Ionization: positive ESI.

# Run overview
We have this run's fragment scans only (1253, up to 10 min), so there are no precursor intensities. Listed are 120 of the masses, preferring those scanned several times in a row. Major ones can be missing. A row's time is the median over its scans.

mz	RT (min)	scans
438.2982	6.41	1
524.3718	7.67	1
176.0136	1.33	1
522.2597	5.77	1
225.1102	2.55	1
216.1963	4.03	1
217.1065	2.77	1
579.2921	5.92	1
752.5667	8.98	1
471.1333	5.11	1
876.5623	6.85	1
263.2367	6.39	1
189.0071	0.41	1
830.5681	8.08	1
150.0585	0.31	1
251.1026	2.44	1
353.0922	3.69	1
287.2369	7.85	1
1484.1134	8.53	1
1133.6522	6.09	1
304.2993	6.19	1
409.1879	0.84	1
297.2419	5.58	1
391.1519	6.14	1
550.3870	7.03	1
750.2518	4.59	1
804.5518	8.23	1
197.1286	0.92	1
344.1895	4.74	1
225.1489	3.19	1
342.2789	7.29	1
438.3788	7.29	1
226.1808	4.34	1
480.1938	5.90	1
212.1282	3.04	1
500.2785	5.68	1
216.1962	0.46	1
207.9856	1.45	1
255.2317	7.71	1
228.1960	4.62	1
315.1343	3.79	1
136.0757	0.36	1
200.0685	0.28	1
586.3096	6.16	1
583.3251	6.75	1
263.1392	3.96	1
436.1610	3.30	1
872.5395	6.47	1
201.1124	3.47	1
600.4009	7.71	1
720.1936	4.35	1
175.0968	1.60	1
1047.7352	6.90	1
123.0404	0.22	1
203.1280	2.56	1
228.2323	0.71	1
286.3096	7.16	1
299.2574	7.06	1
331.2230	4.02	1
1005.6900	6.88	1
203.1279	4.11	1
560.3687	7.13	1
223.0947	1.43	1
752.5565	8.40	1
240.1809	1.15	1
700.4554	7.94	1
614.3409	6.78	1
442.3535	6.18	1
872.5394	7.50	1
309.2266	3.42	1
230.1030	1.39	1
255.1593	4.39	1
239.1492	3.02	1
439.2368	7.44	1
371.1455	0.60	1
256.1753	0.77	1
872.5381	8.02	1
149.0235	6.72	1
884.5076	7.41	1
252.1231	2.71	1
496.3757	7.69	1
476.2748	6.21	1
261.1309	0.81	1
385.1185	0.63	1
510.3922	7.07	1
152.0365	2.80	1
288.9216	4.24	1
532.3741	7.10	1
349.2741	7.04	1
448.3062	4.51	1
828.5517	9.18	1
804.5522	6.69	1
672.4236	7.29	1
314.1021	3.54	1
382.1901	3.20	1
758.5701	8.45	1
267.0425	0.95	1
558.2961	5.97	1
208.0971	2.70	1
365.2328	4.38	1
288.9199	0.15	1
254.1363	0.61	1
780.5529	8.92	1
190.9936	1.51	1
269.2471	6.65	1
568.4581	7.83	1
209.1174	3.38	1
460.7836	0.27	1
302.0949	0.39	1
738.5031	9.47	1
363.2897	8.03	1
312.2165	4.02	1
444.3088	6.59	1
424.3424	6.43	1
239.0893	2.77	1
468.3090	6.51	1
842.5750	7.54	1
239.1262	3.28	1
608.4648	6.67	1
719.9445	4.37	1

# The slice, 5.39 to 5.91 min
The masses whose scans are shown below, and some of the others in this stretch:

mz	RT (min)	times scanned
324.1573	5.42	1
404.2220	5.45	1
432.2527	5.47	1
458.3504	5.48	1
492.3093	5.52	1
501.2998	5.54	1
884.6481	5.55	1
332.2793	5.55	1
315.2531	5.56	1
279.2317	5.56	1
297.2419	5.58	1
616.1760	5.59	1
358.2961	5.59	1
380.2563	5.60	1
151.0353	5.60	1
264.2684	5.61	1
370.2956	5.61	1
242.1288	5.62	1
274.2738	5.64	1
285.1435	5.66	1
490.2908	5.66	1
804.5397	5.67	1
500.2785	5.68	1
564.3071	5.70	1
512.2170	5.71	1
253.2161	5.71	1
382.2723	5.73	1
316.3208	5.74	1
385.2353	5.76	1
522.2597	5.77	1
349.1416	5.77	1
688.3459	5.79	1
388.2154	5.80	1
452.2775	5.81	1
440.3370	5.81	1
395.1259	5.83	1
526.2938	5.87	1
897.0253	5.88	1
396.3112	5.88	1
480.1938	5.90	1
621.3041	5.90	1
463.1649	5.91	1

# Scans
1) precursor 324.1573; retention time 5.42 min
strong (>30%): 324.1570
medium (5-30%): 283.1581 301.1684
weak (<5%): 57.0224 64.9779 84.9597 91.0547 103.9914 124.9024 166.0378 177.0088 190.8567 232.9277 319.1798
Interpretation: Composition C18H23NNaO3+; not identified further. Another ion of the same compound would help confirm this.
Peak formulas, by exact mass: 324.1570 precursor; 301.1684 C18H23NO3+•; 283.1581 C18H21NO2+•; 91.0547 C7H7+

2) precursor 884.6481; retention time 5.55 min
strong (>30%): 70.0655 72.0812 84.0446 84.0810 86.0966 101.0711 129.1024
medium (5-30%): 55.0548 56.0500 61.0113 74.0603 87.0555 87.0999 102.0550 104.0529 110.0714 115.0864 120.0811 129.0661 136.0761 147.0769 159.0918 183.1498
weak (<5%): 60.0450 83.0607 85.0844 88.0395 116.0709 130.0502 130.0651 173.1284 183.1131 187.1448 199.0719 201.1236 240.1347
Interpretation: Small ions: 159.0918 C10H11N2+, 147.0769 C5H11N2O3+, 136.0761 C8H10NO+, 129.1024 C6H13N2O+, 129.0661 C5H9N2O2+, 120.0811 C8H10N+, 115.0864 C5H11N2O+, 110.0714 C5H8N3+, 102.0550 C4H8NO2+, 101.0711 C4H9N2O+, 87.0555 C3H7N2O+, 86.0966 C5H12N+, 84.0810 C5H10N+, 84.0446 C4H6NO+, 74.0603 C3H8NO+, 72.0812 C4H10N+, 70.0655 C4H8N+, 56.0500 C3H6N+, 55.0548 C4H7+. Often a marker: 120.0811 (phenylalanine immonium), 110.0714 (histidine immonium), 84.0810 (lysine or pipecolate immonium); isomers are possible.

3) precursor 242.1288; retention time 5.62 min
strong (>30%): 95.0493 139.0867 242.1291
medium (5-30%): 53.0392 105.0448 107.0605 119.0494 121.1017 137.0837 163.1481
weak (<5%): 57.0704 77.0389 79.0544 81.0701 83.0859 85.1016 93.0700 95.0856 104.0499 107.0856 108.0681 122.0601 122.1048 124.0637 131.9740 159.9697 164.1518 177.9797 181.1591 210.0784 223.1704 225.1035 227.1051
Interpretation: Likely formula C14H15N3O ([M+H]+, ion C14H16N3O+).
Chance of each structure for C14H15N3O [M+H]+: 2-methoxy-5-methyl-4-phenyldiazenylaniline, COc1cc(N=Nc2ccccc2)c(C)cc1N 46%; 5-methoxy-2-methyl-4-phenyldiazenylaniline, COc1cc(N)c(C)cc1N=Nc1ccccc1 9%; 5-methoxy-2-methyl-3-phenyldiazenylaniline, COc1cc(N)c(C)c(N=Nc2ccccc2)c1 4%; not listed 41%
Peak formulas, by exact mass: 242.1291 precursor; 139.0867 C7H11N2O+; 137.0837 C8H11NO+•; 122.0601 C7H8NO+; 121.1017 C9H13+; 119.0494 C8H7O+; 107.0856 C8H11+; 107.0605 C6H7N2+; 105.0448 C6H5N2+; 104.0499 C7H6N+; 95.0856 C7H11+; 95.0493 C6H7O+; 93.0700 C7H9+; 81.0701 C6H9+; 79.0544 C6H7+; 77.0389 C6H5+; 57.0704 C4H9+; 53.0392 C4H5+

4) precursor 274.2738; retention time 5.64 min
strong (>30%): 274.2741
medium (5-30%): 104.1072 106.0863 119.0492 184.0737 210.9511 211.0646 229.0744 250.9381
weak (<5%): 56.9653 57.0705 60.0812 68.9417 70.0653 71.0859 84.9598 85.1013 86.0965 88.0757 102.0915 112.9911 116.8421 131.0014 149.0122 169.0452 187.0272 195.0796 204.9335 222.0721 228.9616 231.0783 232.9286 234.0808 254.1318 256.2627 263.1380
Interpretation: Neutral losses: H2O to 256.2627. Small ions: 106.0863 C4H12NO2+, 104.1072 C5H14NO+, 102.0915 C5H12NO+, 88.0757 C4H10NO+, 86.0965 C5H12N+, 85.1013 C6H13+, 71.0859 C5H11+, 70.0653 C4H8N+, 60.0812 C3H10N+, 57.0705 C4H9+. Often a marker: 104.1072 (choline); isomers are possible.

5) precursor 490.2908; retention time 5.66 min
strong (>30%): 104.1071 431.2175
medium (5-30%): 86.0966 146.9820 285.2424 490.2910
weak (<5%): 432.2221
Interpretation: LPC 14:0, C22H46NO7P, [M+Na]+ (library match).
Peak formulas, by exact mass: 490.2910 precursor; 431.2175 C19H37NaO7P+ (loss of C3H9N); 285.2424 C17H33O3+; 146.9820 C2H5NaO4P+; 104.1071 C5H14NO+; 86.0966 C5H12N+

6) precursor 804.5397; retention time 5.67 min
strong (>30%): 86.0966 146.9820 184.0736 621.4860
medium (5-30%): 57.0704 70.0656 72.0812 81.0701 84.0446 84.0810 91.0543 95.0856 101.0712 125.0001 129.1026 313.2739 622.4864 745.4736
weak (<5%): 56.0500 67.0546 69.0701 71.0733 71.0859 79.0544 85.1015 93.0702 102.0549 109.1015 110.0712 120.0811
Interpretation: Small ions: 129.1026 C6H13N2O+, 101.0712 C4H9N2O+, 95.0856 C7H11+, 91.0543 C7H7+, 86.0966 C5H12N+, 84.0810 C5H10N+, 84.0446 C4H6NO+, 81.0701 C6H9+, 72.0812 C4H10N+, 70.0656 C4H8N+, 57.0704 C4H9+. Often a marker: 84.0446 (glutamate or glutamine fragment), 70.0656 (proline immonium); isomers are possible.

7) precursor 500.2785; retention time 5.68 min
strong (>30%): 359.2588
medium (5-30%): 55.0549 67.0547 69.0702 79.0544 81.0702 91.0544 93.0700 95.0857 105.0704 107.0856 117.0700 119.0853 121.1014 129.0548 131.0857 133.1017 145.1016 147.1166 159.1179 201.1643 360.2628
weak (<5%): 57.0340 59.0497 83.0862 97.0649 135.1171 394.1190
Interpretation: [M+H]+ of LPE 20:5, C25H42NO7P (rule-based lipid annotation). Double-bond position and branching are not determined.
Peak formulas, by exact mass: 359.2588 C23H35O3+; 201.1643 C15H21+; 159.1179 C12H15+; 147.1166 C11H15+; 145.1016 C11H13+; 135.1171 C10H15+; 133.1017 C10H13+; 131.0857 C10H11+; 129.0548 C6H9O3+; 121.1014 C9H13+; 119.0853 C9H11+; 117.0700 C9H9+; 107.0856 C8H11+; 105.0704 C8H9+; 97.0649 C6H9O+; 95.0857 C7H11+; 93.0700 C7H9+; 91.0544 C7H7+; 81.0702 C6H9+; 79.0544 C6H7+; 69.0702 C5H9+; 67.0547 C5H7+; 57.0340 C3H5O+; 55.0549 C4H7+

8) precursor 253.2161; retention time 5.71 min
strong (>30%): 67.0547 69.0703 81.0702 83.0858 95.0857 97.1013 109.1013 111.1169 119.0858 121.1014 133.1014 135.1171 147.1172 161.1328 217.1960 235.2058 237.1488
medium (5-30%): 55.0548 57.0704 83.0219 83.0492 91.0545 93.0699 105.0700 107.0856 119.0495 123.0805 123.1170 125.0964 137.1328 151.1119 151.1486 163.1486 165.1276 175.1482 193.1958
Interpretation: Composition C16H29O2+; not identified further. Likely class: Fatty Acyls.
Peak formulas, by exact mass: 235.2058 C16H27O+ (loss of H2O); 217.1960 C16H25+ (loss of 2 H2O); 193.1958 C14H25+ (loss of C2H4O2); 175.1482 C13H19+; 165.1276 C11H17O+ (loss of C5H12O); 163.1486 C12H19+ (loss of C4H10O2); 151.1486 C11H19+; 151.1119 C10H15O+; 137.1328 C10H17+; 135.1171 C10H15+; 133.1014 C10H13+; 125.0964 C8H13O+; 123.1170 C9H15+; 123.0805 C8H11O+; 121.1014 C9H13+; 119.0858 C9H11+; 111.1169 C8H15+; 109.1013 C8H13+; 107.0856 C8H11+; 105.0700 C8H9+; 97.1013 C7H13+; 95.0857 C7H11+; 93.0699 C7H9+; 91.0545 C7H7+; 83.0858 C6H11+; 83.0492 C5H7O+; 81.0702 C6H9+; 69.0703 C5H9+; 67.0547 C5H7+; 57.0704 C4H9+; 55.0548 C4H7+

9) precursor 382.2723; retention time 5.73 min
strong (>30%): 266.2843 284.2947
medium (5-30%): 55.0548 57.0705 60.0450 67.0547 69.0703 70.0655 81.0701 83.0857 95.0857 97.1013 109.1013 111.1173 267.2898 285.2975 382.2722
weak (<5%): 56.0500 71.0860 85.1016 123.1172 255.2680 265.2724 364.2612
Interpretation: Tentative: SPBP 18:0;O2 (C18H40NO5P, [M+H]+).
Peak formulas, by exact mass: 382.2722 precursor; 364.2612 C18H39NO4P+ (loss of H2O); 284.2947 C18H38NO+ (loss of H3PO4); 255.2680 C17H35O+; 111.1173 C8H15+; 95.0857 C7H11+; 81.0701 C6H9+; 60.0450 C2H6NO+

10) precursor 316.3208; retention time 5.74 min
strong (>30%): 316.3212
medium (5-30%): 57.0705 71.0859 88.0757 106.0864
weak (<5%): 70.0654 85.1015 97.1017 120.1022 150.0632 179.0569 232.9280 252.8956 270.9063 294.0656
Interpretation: Composition C19H42NO2+; not identified further.
Peak formulas, by exact mass: 316.3212 precursor; 97.1017 C7H13+; 85.1015 C6H13+; 71.0859 C5H11+; 57.0705 C4H9+

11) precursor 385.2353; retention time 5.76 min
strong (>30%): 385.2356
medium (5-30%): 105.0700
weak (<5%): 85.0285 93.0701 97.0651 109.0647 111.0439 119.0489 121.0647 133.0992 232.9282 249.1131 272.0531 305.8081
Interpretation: Composition C22H34NaO4+; not identified further. Another ion of the same compound would help confirm this.
Peak formulas, by exact mass: 385.2356 precursor; 249.1131 C14H17O4+; 121.0647 C8H9O+; 119.0489 C8H7O+; 111.0439 C6H7O2+; 109.0647 C7H9O+; 105.0700 C8H9+; 97.0651 C6H9O+; 93.0701 C7H9+; 85.0285 C4H5O2+

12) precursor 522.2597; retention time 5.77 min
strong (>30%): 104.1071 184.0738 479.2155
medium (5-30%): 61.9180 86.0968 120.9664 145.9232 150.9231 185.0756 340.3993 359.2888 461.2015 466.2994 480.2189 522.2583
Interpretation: Composition C25H42NNaO7P+; not identified further. Another ion of the same compound would help confirm this.
Peak formulas, by exact mass: 522.2583 precursor; 479.2155 C23H37NaO7P+ (loss of C2H5N); 104.1071 C5H14NO+; 86.0968 C5H12N+

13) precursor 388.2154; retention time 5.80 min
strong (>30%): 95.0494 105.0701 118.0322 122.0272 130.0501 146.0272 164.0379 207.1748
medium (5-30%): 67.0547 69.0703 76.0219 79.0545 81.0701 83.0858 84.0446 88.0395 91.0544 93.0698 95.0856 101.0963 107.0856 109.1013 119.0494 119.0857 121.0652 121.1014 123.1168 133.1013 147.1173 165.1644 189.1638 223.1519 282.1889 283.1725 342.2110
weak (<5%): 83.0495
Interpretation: Likely formula C19H33NO5S ([M+H]+, ion C19H34NO5S+).
Chance of each structure for C19H33NO5S [M+H]+: CCCCCCCCCC=CC(CC(=O)O)SCC(NC(C)=O)C(=O)O (in silico) 9%; CCCCCCCCCC1CC(SCC(NC(C)=O)C(=O)O)CC(=O)O1 (in silico) 3%; not listed 88%
Peak formulas, by exact mass: 342.2110 C18H32NO3S+ (loss of CH2O2); 283.1725 C16H27O2S+; 282.1889 C16H28NOS+; 223.1519 C14H23S+; 207.1748 C14H23O+; 189.1638 C14H21+; 165.1644 C12H21+; 164.0379 C5H10NO3S+; 147.1173 C11H15+; 146.0272 C5H8NO2S+; 133.1013 C10H13+; 130.0501 C5H8NO3+; 123.1168 C9H15+; 122.0272 C3H8NO2S+; 121.1014 C9H13+; 121.0652 C8H9O+; 119.0857 C9H11+; 119.0494 C8H7O+; 118.0322 C4H8NOS+; 109.1013 C8H13+; 107.0856 C8H11+; 105.0701 C8H9+; 101.0963 C6H13O+; 95.0856 C7H11+; 95.0494 C6H7O+; 93.0698 C7H9+; 91.0544 C7H7+; 88.0395 C3H6NO2+; 84.0446 C4H6NO+; 83.0858 C6H11+; 83.0495 C5H7O+; 81.0701 C6H9+; 79.0545 C6H7+; 76.0219 C2H6NS+; 69.0703 C5H9+; 67.0547 C5H7+

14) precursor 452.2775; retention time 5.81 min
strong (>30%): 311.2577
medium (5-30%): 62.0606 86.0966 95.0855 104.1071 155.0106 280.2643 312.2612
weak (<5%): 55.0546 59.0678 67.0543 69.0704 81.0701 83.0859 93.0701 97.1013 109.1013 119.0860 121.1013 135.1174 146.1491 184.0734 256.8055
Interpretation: LPE 16:1, C21H42NO7P, [M+H]+; lysophosphatidylethanolamine by its class-specific fragments. Double-bond position and branching are not determined.
Peak formulas, by exact mass: 311.2577 C19H35O3+; 280.2643 C18H34NO+; 155.0106 C3H8O5P+; 95.0855 C7H11+; 81.0701 C6H9+; 69.0704 C5H9+; 62.0606 C2H8NO+

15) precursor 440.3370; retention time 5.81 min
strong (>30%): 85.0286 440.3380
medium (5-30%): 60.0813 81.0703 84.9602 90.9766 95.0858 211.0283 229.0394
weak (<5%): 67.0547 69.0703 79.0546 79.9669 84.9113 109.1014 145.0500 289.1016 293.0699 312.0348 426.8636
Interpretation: acylcarnitine; CAR 18:2;O; C25H45NO5; [M+H]+. Only the carbons, unsaturation and extra oxygens of the chain are known.
Peak formulas, by exact mass: 440.3380 precursor; 95.0858 C7H11+; 85.0286 C4H5O2+; 81.0703 C6H9+; 60.0813 C3H10N+

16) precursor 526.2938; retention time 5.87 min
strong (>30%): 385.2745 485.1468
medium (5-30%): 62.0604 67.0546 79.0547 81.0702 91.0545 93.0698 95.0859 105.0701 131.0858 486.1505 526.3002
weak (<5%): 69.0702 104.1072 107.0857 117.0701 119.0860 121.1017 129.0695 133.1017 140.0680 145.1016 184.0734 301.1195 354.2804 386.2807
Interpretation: Level 3: LPE 22:6 | C27H44NO7P | [M+H]+. Double-bond position and branching are not determined.
Peak formulas, by exact mass: 385.2745 C25H37O3+; 131.0858 C10H11+; 117.0701 C9H9+; 105.0701 C8H9+; 95.0859 C7H11+; 93.0698 C7H9+; 91.0545 C7H7+; 81.0702 C6H9+; 79.0547 C6H7+; 67.0546 C5H7+; 62.0604 C2H8NO+

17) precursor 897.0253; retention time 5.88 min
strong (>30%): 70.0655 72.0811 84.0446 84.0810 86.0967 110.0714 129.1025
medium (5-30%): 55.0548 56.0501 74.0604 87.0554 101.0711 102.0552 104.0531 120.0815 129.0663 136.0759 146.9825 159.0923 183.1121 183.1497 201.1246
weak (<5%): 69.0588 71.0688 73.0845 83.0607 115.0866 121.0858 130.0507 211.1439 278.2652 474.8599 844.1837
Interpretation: Small ions: 159.0923 C10H11N2+, 136.0759 C8H10NO+, 129.1025 C6H13N2O+, 129.0663 C5H9N2O2+, 120.0815 C8H10N+, 110.0714 C5H8N3+, 102.0552 C4H8NO2+, 101.0711 C4H9N2O+, 87.0554 C3H7N2O+, 86.0967 C5H12N+, 84.0810 C5H10N+, 84.0446 C4H6NO+, 74.0604 C3H8NO+, 72.0811 C4H10N+, 70.0655 C4H8N+, 56.0501 C3H6N+, 55.0548 C4H7+. Often a marker: 120.0815 (phenylalanine immonium), 110.0714 (histidine immonium), 86.0967 (leucine or isoleucine immonium); isomers are possible.

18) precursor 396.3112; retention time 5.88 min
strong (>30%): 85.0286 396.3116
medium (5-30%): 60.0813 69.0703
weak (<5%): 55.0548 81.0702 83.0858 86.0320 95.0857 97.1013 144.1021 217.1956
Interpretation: [M+H]+ of CAR 16:2, C23H41NO4 (rule-based lipid annotation). Double-bond position and branching are not determined.
Peak formulas, by exact mass: 396.3116 precursor; 85.0286 C4H5O2+; 69.0703 C5H9+; 60.0813 C3H10N+

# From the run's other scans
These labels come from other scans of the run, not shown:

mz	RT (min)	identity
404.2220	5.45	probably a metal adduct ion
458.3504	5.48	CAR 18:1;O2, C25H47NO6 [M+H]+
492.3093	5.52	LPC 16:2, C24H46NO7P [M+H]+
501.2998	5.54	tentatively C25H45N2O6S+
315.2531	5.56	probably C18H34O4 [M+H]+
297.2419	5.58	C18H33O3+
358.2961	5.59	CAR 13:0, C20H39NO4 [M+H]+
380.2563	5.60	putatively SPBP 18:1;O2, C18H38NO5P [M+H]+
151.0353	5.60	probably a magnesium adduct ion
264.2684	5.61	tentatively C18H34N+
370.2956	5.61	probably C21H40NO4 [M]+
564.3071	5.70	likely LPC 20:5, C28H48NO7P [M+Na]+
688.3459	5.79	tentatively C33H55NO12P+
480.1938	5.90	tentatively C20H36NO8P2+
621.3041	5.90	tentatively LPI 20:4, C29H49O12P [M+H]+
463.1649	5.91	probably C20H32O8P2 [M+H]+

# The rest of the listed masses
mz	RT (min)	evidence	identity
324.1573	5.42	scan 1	probably C18H23NNaO3+
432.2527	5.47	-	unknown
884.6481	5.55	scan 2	unknown
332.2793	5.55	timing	probably [M+NH4]+ of the molecule that gives 315.2531 (C18H34O4)
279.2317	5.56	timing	probably [M+H-2H2O]+ of the molecule that gives 315.2531 (C18H34O4)
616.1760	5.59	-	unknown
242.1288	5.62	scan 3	probably C14H15N3O [M+H]+
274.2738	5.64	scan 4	unknown
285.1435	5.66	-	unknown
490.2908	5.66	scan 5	putatively LPC 14:0, C22H46NO7P [M+Na]+
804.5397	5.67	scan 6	unknown
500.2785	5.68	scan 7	LPE 20:5, C25H42NO7P [M+H]+
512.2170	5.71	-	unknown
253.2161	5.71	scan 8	C16H29O2+
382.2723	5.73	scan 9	tentatively SPBP 18:0;O2 or an isomer, C18H40NO5P [M+H]+
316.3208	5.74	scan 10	C19H42NO2+
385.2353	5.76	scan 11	probably C22H34NaO4+
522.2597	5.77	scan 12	probably C25H42NNaO7P+
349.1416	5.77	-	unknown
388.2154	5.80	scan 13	probably C19H33NO5S [M+H]+
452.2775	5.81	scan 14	LPE 16:1, C21H42NO7P [M+H]+
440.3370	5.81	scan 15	CAR 18:2;O, C25H45NO5 [M+H]+
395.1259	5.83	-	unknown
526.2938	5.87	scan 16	LPE 22:6, C27H44NO7P [M+H]+
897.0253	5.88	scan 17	unknown
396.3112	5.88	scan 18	CAR 16:2, C23H41NO4 [M+H]+

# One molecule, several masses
- At 5.56 min, 3 masses probably come from one molecule, C18H34O4: 315.2531 [M+H]+, 332.2793 [M+NH4]+ and 279.2317 [M+H-2H2O]+.